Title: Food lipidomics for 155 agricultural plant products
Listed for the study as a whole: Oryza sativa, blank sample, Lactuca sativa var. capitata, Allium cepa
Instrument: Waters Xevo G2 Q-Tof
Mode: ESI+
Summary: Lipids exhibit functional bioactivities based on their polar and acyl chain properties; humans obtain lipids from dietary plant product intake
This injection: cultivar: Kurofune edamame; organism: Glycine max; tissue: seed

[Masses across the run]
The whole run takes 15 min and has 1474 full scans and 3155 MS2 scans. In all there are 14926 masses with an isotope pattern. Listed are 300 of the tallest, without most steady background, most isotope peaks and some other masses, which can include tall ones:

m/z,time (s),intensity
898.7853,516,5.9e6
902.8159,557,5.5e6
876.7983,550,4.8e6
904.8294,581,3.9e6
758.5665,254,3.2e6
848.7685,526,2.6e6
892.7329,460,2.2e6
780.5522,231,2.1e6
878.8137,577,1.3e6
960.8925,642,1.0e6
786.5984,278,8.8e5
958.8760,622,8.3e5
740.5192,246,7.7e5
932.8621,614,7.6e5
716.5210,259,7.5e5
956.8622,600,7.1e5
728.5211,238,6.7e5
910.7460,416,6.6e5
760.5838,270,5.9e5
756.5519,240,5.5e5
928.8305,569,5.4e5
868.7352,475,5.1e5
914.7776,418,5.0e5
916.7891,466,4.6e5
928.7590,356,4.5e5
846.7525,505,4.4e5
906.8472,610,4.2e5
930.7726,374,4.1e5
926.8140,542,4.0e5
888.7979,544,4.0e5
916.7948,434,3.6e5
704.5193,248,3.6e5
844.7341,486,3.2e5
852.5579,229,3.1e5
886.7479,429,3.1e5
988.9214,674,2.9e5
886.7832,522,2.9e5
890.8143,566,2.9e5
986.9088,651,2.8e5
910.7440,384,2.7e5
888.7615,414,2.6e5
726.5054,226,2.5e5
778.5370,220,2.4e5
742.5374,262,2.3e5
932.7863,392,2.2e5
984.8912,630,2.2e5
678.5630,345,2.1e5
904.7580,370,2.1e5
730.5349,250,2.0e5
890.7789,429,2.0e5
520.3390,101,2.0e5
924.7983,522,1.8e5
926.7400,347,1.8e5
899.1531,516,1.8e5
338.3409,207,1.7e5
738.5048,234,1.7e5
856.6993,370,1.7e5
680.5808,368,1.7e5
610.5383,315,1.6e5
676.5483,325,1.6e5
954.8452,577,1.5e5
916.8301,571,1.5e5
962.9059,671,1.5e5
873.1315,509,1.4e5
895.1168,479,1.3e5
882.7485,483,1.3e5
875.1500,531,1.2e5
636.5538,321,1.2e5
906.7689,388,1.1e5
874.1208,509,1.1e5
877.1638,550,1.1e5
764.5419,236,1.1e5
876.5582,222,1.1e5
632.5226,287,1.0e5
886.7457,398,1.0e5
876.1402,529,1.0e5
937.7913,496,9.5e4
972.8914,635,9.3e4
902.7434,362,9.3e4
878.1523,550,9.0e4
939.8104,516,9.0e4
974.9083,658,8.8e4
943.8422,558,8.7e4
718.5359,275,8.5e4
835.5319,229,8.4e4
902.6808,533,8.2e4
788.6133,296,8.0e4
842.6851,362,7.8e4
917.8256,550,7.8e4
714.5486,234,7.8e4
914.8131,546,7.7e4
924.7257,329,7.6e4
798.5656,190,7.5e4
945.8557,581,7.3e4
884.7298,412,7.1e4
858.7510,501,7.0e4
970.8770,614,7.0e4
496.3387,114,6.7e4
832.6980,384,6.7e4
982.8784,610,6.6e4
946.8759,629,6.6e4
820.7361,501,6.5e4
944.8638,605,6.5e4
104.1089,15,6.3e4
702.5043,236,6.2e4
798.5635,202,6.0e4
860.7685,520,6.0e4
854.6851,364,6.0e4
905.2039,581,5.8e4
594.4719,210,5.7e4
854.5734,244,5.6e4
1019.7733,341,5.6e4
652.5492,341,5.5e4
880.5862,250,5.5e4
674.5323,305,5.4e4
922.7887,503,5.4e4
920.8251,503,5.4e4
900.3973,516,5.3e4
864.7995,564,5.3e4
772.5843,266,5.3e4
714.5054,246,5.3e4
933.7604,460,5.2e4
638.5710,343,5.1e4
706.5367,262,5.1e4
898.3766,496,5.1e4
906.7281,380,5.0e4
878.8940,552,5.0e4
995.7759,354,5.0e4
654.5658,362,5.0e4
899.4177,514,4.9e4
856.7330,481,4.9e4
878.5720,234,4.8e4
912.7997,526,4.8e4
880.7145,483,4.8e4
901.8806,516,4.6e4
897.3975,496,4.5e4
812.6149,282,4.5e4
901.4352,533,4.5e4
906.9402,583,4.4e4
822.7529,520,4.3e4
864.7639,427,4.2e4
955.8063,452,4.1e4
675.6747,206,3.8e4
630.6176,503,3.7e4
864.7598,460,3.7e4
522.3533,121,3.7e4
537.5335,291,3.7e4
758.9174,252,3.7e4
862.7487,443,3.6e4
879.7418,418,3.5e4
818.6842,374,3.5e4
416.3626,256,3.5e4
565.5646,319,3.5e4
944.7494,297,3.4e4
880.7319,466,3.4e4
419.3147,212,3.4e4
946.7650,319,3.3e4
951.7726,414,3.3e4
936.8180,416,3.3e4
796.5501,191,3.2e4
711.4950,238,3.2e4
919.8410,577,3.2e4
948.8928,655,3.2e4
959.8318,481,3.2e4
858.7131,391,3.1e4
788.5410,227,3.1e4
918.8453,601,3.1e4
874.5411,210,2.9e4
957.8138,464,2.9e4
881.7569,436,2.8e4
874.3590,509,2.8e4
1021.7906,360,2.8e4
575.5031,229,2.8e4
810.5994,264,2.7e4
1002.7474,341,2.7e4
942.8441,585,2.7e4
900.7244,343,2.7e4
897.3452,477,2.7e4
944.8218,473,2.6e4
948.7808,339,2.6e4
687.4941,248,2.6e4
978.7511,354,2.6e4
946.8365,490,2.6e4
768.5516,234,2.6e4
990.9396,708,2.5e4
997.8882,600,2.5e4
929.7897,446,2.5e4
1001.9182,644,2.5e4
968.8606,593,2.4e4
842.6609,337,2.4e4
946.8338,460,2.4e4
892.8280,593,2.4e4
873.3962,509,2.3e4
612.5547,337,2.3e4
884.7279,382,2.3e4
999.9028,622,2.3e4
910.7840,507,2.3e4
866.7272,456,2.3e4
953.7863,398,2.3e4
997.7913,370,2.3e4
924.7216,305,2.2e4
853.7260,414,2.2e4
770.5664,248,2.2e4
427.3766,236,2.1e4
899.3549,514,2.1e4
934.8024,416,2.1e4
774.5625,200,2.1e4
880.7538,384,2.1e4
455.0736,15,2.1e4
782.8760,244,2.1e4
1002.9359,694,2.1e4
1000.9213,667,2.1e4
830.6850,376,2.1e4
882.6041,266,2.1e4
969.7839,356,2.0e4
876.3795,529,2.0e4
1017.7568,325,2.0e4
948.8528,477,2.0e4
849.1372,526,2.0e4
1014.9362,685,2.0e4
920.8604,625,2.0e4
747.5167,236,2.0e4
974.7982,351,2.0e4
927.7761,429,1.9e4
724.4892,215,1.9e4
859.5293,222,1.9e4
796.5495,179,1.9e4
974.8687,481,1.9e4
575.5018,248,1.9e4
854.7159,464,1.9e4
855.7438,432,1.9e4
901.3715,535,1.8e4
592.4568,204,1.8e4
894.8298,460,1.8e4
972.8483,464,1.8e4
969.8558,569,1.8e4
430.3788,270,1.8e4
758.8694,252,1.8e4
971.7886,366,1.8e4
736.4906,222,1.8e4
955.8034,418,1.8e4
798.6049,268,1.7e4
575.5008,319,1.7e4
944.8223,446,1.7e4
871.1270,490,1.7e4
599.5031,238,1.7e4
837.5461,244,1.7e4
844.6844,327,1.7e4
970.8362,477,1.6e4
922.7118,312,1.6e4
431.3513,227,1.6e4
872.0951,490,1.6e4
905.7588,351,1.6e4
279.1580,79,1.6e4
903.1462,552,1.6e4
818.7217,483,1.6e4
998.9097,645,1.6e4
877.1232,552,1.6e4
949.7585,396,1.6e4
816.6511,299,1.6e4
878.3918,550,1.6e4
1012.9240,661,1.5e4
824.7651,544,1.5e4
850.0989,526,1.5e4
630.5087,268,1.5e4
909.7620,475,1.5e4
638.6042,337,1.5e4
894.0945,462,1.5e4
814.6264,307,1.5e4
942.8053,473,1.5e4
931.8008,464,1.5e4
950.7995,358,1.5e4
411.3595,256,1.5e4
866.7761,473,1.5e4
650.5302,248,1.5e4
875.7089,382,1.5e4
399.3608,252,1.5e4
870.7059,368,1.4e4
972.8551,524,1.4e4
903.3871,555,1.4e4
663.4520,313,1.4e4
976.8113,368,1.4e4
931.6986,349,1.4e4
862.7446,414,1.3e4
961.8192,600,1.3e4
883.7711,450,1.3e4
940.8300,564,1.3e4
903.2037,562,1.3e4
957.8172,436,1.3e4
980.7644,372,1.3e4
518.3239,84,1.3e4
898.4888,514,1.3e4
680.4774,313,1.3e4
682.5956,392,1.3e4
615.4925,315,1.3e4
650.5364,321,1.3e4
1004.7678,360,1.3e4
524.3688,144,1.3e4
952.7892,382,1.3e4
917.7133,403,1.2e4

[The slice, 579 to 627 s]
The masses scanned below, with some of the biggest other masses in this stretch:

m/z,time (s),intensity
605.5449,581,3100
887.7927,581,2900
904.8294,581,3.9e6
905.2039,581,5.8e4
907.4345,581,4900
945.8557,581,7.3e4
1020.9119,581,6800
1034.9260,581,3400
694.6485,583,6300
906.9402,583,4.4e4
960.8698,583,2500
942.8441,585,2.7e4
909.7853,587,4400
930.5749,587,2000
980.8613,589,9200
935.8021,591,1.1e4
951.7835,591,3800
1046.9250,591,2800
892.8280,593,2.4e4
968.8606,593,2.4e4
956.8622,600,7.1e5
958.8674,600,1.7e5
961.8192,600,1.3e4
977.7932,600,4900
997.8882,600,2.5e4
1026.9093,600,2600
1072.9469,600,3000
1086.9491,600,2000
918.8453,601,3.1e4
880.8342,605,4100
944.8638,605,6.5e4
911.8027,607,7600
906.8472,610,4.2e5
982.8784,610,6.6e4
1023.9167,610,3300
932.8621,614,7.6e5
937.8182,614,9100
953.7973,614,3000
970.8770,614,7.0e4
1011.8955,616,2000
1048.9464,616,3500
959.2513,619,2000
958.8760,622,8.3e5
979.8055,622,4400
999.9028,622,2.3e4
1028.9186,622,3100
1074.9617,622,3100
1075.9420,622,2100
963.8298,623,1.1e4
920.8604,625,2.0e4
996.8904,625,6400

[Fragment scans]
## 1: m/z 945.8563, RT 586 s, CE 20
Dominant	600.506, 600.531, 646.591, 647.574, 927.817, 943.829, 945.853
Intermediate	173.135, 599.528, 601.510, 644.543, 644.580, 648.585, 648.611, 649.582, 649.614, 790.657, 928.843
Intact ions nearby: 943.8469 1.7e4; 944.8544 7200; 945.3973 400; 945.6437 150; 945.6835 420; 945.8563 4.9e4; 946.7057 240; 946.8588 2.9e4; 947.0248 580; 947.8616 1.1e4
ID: Composition C59H113N2O6+; not identified further. This ion alone may not settle the call.

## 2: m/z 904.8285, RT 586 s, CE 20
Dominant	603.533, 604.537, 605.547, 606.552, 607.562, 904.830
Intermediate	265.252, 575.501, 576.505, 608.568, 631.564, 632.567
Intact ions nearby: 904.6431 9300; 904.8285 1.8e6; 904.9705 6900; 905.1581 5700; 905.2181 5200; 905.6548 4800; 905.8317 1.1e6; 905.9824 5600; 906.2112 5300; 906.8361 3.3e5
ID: Lipid: TG 54:2 (C57H106O6, [M+NH4]+).

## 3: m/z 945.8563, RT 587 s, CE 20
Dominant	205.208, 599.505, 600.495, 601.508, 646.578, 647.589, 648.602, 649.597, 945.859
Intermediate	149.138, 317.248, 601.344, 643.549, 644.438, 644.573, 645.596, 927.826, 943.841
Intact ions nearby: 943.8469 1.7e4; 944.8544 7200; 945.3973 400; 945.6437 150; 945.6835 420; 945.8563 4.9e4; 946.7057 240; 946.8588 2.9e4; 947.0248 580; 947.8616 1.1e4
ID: Composition C59H113N2O6+; not identified further. This ion alone may not settle the call.

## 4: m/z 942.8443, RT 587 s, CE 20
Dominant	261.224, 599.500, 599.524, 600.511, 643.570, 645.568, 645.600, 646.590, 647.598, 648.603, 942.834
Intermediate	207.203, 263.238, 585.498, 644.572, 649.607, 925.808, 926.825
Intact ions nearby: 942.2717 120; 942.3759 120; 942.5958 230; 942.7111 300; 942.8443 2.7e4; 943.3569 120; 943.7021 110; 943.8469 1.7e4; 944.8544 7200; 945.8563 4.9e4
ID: Composition C60H112NO6+; not identified further. Likely class: Glycerolipids.

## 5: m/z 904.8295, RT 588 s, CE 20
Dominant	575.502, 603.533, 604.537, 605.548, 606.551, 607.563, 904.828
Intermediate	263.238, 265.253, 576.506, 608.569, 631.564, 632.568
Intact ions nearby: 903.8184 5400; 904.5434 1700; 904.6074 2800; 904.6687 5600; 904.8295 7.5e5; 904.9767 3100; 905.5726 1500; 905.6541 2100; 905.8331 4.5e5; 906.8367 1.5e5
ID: triacylglycerol; TG 54:2; C57H106O6; [M+NH4]+. Sum composition; the individual chains are not resolved.

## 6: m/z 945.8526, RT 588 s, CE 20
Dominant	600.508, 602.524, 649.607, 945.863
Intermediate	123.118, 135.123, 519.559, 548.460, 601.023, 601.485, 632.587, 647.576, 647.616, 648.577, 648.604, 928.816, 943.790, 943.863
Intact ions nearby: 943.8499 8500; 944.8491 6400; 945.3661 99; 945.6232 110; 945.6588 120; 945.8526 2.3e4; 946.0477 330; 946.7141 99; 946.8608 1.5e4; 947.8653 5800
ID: Composition C59H113N2O6+; not identified further. This ion alone may not settle the call.

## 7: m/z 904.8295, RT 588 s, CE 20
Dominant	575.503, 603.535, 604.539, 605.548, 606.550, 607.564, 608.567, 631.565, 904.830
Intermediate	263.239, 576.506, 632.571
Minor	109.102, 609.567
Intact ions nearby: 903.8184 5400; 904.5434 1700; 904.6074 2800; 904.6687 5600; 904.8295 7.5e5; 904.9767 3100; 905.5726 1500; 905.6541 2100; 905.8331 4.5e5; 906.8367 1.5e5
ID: Level 3: TG 54:2 | C57H106O6 | [M+NH4]+. Sum composition; the individual chains are not resolved.

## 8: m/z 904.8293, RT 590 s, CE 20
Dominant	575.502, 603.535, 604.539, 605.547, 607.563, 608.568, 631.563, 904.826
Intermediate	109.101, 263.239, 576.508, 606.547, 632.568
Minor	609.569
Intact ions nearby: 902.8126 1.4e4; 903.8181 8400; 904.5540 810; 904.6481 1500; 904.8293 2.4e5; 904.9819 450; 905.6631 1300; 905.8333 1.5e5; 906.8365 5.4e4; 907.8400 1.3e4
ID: Composition C57H110NO6+; not identified further. Likely class: Glycerolipids.

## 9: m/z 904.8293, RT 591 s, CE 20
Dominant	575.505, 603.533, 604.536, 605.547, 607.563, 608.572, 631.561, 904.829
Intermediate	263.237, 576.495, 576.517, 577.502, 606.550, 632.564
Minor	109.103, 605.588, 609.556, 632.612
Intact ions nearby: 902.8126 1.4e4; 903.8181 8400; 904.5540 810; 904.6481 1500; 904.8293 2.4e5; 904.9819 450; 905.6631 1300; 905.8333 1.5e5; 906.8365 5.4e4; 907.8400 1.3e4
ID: Composition C57H110NO6+; not identified further. Likely class: Glycerolipids.

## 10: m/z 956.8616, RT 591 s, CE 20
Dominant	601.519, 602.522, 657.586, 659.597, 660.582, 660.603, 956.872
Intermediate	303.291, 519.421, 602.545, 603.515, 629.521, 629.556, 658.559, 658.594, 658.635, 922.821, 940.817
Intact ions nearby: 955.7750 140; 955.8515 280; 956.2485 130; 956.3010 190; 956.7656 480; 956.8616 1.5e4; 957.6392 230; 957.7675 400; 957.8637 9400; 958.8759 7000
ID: Level 3: TG 58:4 | C61H110O6 | [M+NH4]+.

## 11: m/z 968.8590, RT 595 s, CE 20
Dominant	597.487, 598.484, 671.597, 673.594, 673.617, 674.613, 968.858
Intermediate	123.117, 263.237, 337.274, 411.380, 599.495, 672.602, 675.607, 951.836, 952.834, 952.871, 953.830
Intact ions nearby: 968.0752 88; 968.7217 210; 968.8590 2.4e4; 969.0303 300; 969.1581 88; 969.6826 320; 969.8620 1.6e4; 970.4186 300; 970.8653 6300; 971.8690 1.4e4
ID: Composition C62H114NO6+; not identified further. Likely class: Glycerolipids.

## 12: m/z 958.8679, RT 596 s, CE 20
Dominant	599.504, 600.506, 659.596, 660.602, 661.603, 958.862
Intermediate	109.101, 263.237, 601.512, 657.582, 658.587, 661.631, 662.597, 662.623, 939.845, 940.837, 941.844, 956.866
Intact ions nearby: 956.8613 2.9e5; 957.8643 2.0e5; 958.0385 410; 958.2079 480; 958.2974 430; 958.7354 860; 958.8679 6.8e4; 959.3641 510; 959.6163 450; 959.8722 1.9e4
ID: Composition C61H114NO6+; not identified further. Likely class: Glycerolipids. The selected precursor is its M+2 isotope peak.

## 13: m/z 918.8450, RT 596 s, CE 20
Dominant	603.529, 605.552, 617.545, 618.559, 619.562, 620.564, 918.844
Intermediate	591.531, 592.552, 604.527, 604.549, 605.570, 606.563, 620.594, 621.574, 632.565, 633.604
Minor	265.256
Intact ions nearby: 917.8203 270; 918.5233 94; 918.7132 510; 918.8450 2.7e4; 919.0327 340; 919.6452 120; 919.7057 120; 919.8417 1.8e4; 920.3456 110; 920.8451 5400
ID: Composition C58H112NO6+; not identified further. This scan alone may not settle the call.

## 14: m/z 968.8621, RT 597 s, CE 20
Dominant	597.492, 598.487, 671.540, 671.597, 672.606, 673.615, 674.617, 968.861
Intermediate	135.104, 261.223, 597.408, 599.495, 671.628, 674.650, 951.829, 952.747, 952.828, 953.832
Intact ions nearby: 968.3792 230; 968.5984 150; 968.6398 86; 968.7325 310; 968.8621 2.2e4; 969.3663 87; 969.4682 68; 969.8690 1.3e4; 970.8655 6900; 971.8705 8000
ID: Composition C62H114NO6+; not identified further. Likely class: Glycerolipids.

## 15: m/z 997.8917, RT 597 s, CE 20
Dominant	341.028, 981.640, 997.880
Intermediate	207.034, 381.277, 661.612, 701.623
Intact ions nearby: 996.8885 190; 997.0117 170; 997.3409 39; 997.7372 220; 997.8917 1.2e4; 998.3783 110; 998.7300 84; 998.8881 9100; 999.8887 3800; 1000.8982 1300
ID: Ion formula probably C63H117N2O6+. This ion alone may not settle the call.

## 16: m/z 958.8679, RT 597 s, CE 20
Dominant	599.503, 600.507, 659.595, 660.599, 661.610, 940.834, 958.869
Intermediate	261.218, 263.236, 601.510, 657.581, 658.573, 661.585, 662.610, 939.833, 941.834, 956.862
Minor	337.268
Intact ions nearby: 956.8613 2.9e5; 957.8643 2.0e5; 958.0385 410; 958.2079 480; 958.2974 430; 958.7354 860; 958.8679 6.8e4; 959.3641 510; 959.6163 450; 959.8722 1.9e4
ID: Composition C61H114NO6+; not identified further. Likely class: Glycerolipids. The selected precursor is its M+2 isotope peak.

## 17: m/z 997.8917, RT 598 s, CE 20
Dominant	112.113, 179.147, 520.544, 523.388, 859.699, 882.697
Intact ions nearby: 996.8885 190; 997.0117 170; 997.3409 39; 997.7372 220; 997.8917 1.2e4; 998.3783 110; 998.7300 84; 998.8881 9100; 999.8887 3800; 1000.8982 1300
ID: Composition C63H117N2O6+; not identified further. This ion alone may not settle the call. Much of the strong signal is not assigned to this ion.

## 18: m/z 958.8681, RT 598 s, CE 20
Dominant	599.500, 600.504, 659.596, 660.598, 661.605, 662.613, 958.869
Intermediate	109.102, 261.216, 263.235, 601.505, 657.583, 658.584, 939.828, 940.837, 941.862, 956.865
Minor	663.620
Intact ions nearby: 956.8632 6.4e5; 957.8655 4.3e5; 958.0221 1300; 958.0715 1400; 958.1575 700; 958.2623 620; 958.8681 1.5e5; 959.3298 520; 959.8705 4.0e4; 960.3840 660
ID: Composition C61H114NO6+; not identified further. The selected precursor is its M+2 isotope peak.

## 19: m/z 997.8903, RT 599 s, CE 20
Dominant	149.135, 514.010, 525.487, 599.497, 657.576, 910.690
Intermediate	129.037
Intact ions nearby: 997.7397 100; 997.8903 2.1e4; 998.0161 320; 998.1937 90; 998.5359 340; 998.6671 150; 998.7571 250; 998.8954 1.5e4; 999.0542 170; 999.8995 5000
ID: Composition C63H117N2O6+; not identified further. This ion alone may not settle the call. Much of the strong signal is not assigned to this ion.

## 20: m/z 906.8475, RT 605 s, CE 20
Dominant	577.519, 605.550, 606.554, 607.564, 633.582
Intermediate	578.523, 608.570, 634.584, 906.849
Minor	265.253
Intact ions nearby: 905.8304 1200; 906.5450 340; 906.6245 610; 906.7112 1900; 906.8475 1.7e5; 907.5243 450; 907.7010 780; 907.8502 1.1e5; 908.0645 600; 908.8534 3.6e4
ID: Lipid: TG 54:1 (C57H108O6, [M+NH4]+).

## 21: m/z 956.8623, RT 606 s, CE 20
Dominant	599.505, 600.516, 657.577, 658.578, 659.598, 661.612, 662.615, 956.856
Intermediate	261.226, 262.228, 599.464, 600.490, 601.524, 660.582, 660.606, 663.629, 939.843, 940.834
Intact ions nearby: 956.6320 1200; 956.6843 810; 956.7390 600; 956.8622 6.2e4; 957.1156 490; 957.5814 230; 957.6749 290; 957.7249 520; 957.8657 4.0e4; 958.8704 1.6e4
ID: Precursor ion composition C61H114NO6+; no structure assigned.

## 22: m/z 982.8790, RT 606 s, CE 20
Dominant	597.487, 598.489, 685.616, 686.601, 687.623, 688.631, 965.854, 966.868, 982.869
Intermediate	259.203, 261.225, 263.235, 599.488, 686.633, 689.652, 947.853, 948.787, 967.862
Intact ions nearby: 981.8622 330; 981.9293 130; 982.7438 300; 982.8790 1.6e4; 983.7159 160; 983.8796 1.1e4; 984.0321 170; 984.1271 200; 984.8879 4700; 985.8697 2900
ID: triacylglycerol; TG 60:5; C63H112O6; [M+NH4]+.

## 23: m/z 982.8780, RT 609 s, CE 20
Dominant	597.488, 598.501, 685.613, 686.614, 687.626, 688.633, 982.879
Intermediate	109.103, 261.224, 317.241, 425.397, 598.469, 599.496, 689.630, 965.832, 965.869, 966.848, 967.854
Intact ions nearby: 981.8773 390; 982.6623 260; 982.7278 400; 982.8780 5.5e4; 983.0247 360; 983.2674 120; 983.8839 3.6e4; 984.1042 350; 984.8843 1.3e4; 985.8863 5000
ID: Composition C63H116NO6+; not identified further. Likely class: Glycerolipids.

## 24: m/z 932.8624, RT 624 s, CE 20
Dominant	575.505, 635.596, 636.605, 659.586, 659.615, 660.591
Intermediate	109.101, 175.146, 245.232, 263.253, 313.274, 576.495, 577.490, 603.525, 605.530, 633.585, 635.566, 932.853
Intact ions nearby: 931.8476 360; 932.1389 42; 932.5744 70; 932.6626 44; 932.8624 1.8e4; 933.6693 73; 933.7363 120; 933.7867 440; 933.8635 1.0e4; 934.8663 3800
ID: Composition C59H114NO6+; not identified further. Likely class: Glycerolipids. This scan alone may not settle the call.

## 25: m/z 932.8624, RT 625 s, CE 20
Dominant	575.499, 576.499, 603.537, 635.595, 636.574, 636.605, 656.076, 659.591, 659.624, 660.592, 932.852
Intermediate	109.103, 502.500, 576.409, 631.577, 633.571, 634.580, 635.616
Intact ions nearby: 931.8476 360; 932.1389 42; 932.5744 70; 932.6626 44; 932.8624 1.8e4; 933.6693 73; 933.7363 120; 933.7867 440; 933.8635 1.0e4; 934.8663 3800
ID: Composition C59H114NO6+; not identified further.

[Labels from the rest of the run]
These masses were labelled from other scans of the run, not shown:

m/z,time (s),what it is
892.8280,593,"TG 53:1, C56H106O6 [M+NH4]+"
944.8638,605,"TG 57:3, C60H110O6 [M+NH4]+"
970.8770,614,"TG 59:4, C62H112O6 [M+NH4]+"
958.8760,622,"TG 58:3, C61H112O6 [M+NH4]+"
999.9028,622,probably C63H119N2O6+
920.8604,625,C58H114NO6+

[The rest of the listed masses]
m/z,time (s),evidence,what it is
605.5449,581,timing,probably an in-source fragment of the molecule that gives 904.8294 (TG 54:2)
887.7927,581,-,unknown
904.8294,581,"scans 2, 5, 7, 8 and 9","TG 54:2, C57H106O6 [M+NH4]+"
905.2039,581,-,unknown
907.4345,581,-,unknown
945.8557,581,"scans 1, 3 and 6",probably C59H113N2O6+
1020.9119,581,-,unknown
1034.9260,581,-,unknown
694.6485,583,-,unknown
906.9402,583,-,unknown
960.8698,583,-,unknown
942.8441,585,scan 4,C60H112NO6+
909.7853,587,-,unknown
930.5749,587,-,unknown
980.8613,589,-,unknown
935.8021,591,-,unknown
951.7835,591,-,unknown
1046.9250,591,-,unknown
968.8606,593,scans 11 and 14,C62H114NO6+
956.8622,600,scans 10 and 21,"TG 58:4, C61H110O6 [M+NH4]+"
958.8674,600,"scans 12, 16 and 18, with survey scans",probably an isotope peak of 956.8622
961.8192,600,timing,probably [M+Na]+ of the molecule that gives 956.8622 (TG 58:4)
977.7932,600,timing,probably [M+K]+ of the molecule that gives 956.8622 (TG 58:4)
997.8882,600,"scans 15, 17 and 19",tentatively C63H117N2O6+
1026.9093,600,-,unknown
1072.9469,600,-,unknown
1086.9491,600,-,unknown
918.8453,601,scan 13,probably C58H112NO6+
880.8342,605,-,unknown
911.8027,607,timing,probably [M+Na]+ of the molecule that gives 906.8472 (TG 54:1)
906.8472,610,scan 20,"TG 54:1, C57H108O6 [M+NH4]+"
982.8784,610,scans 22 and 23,"TG 60:5, C63H112O6 [M+NH4]+"
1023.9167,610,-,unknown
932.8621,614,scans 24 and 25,"probably C59H114NO6+, which with 937.8182 and 953.7973 fits [M+NH4]+ of C59H110O6"
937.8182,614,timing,probably [M+Na]+ of the molecule that gives 932.8621 (C59H110O6)
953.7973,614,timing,probably [M+K]+ of the molecule that gives 932.8621 (C59H110O6)
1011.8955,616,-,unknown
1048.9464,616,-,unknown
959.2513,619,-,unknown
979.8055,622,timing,probably [M+K]+ of the molecule that gives 958.8760 (TG 58:3)
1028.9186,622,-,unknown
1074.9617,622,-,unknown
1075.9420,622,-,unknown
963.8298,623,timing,probably [M+Na]+ of the molecule that gives 958.8760 (TG 58:3)
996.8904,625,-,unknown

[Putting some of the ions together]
- At 581 s, 2 masses probably come from one molecule, TG 54:2 (C57H106O6): 904.8294 [M+NH4]+ and 605.5449 fragment.
- At 600 s, 3 masses probably come from one molecule, TG 58:4 (C61H110O6): 956.8622 [M+NH4]+, 961.8192 [M+Na]+ and 977.7932 [M+K]+.
- At 610 s, 2 masses probably come from one molecule, TG 54:1 (C57H108O6): 906.8472 [M+NH4]+ and 911.8027 [M+Na]+.
- At 614 s, 3 masses probably come from one molecule, C59H110O6: 932.8621 [M+NH4]+, 937.8182 [M+Na]+ and 953.7973 [M+K]+.
- At 622 s, 3 masses probably come from one molecule, TG 58:3 (C61H112O6): 958.8760 [M+NH4]+, 963.8298 [M+Na]+ and 979.8055 [M+K]+.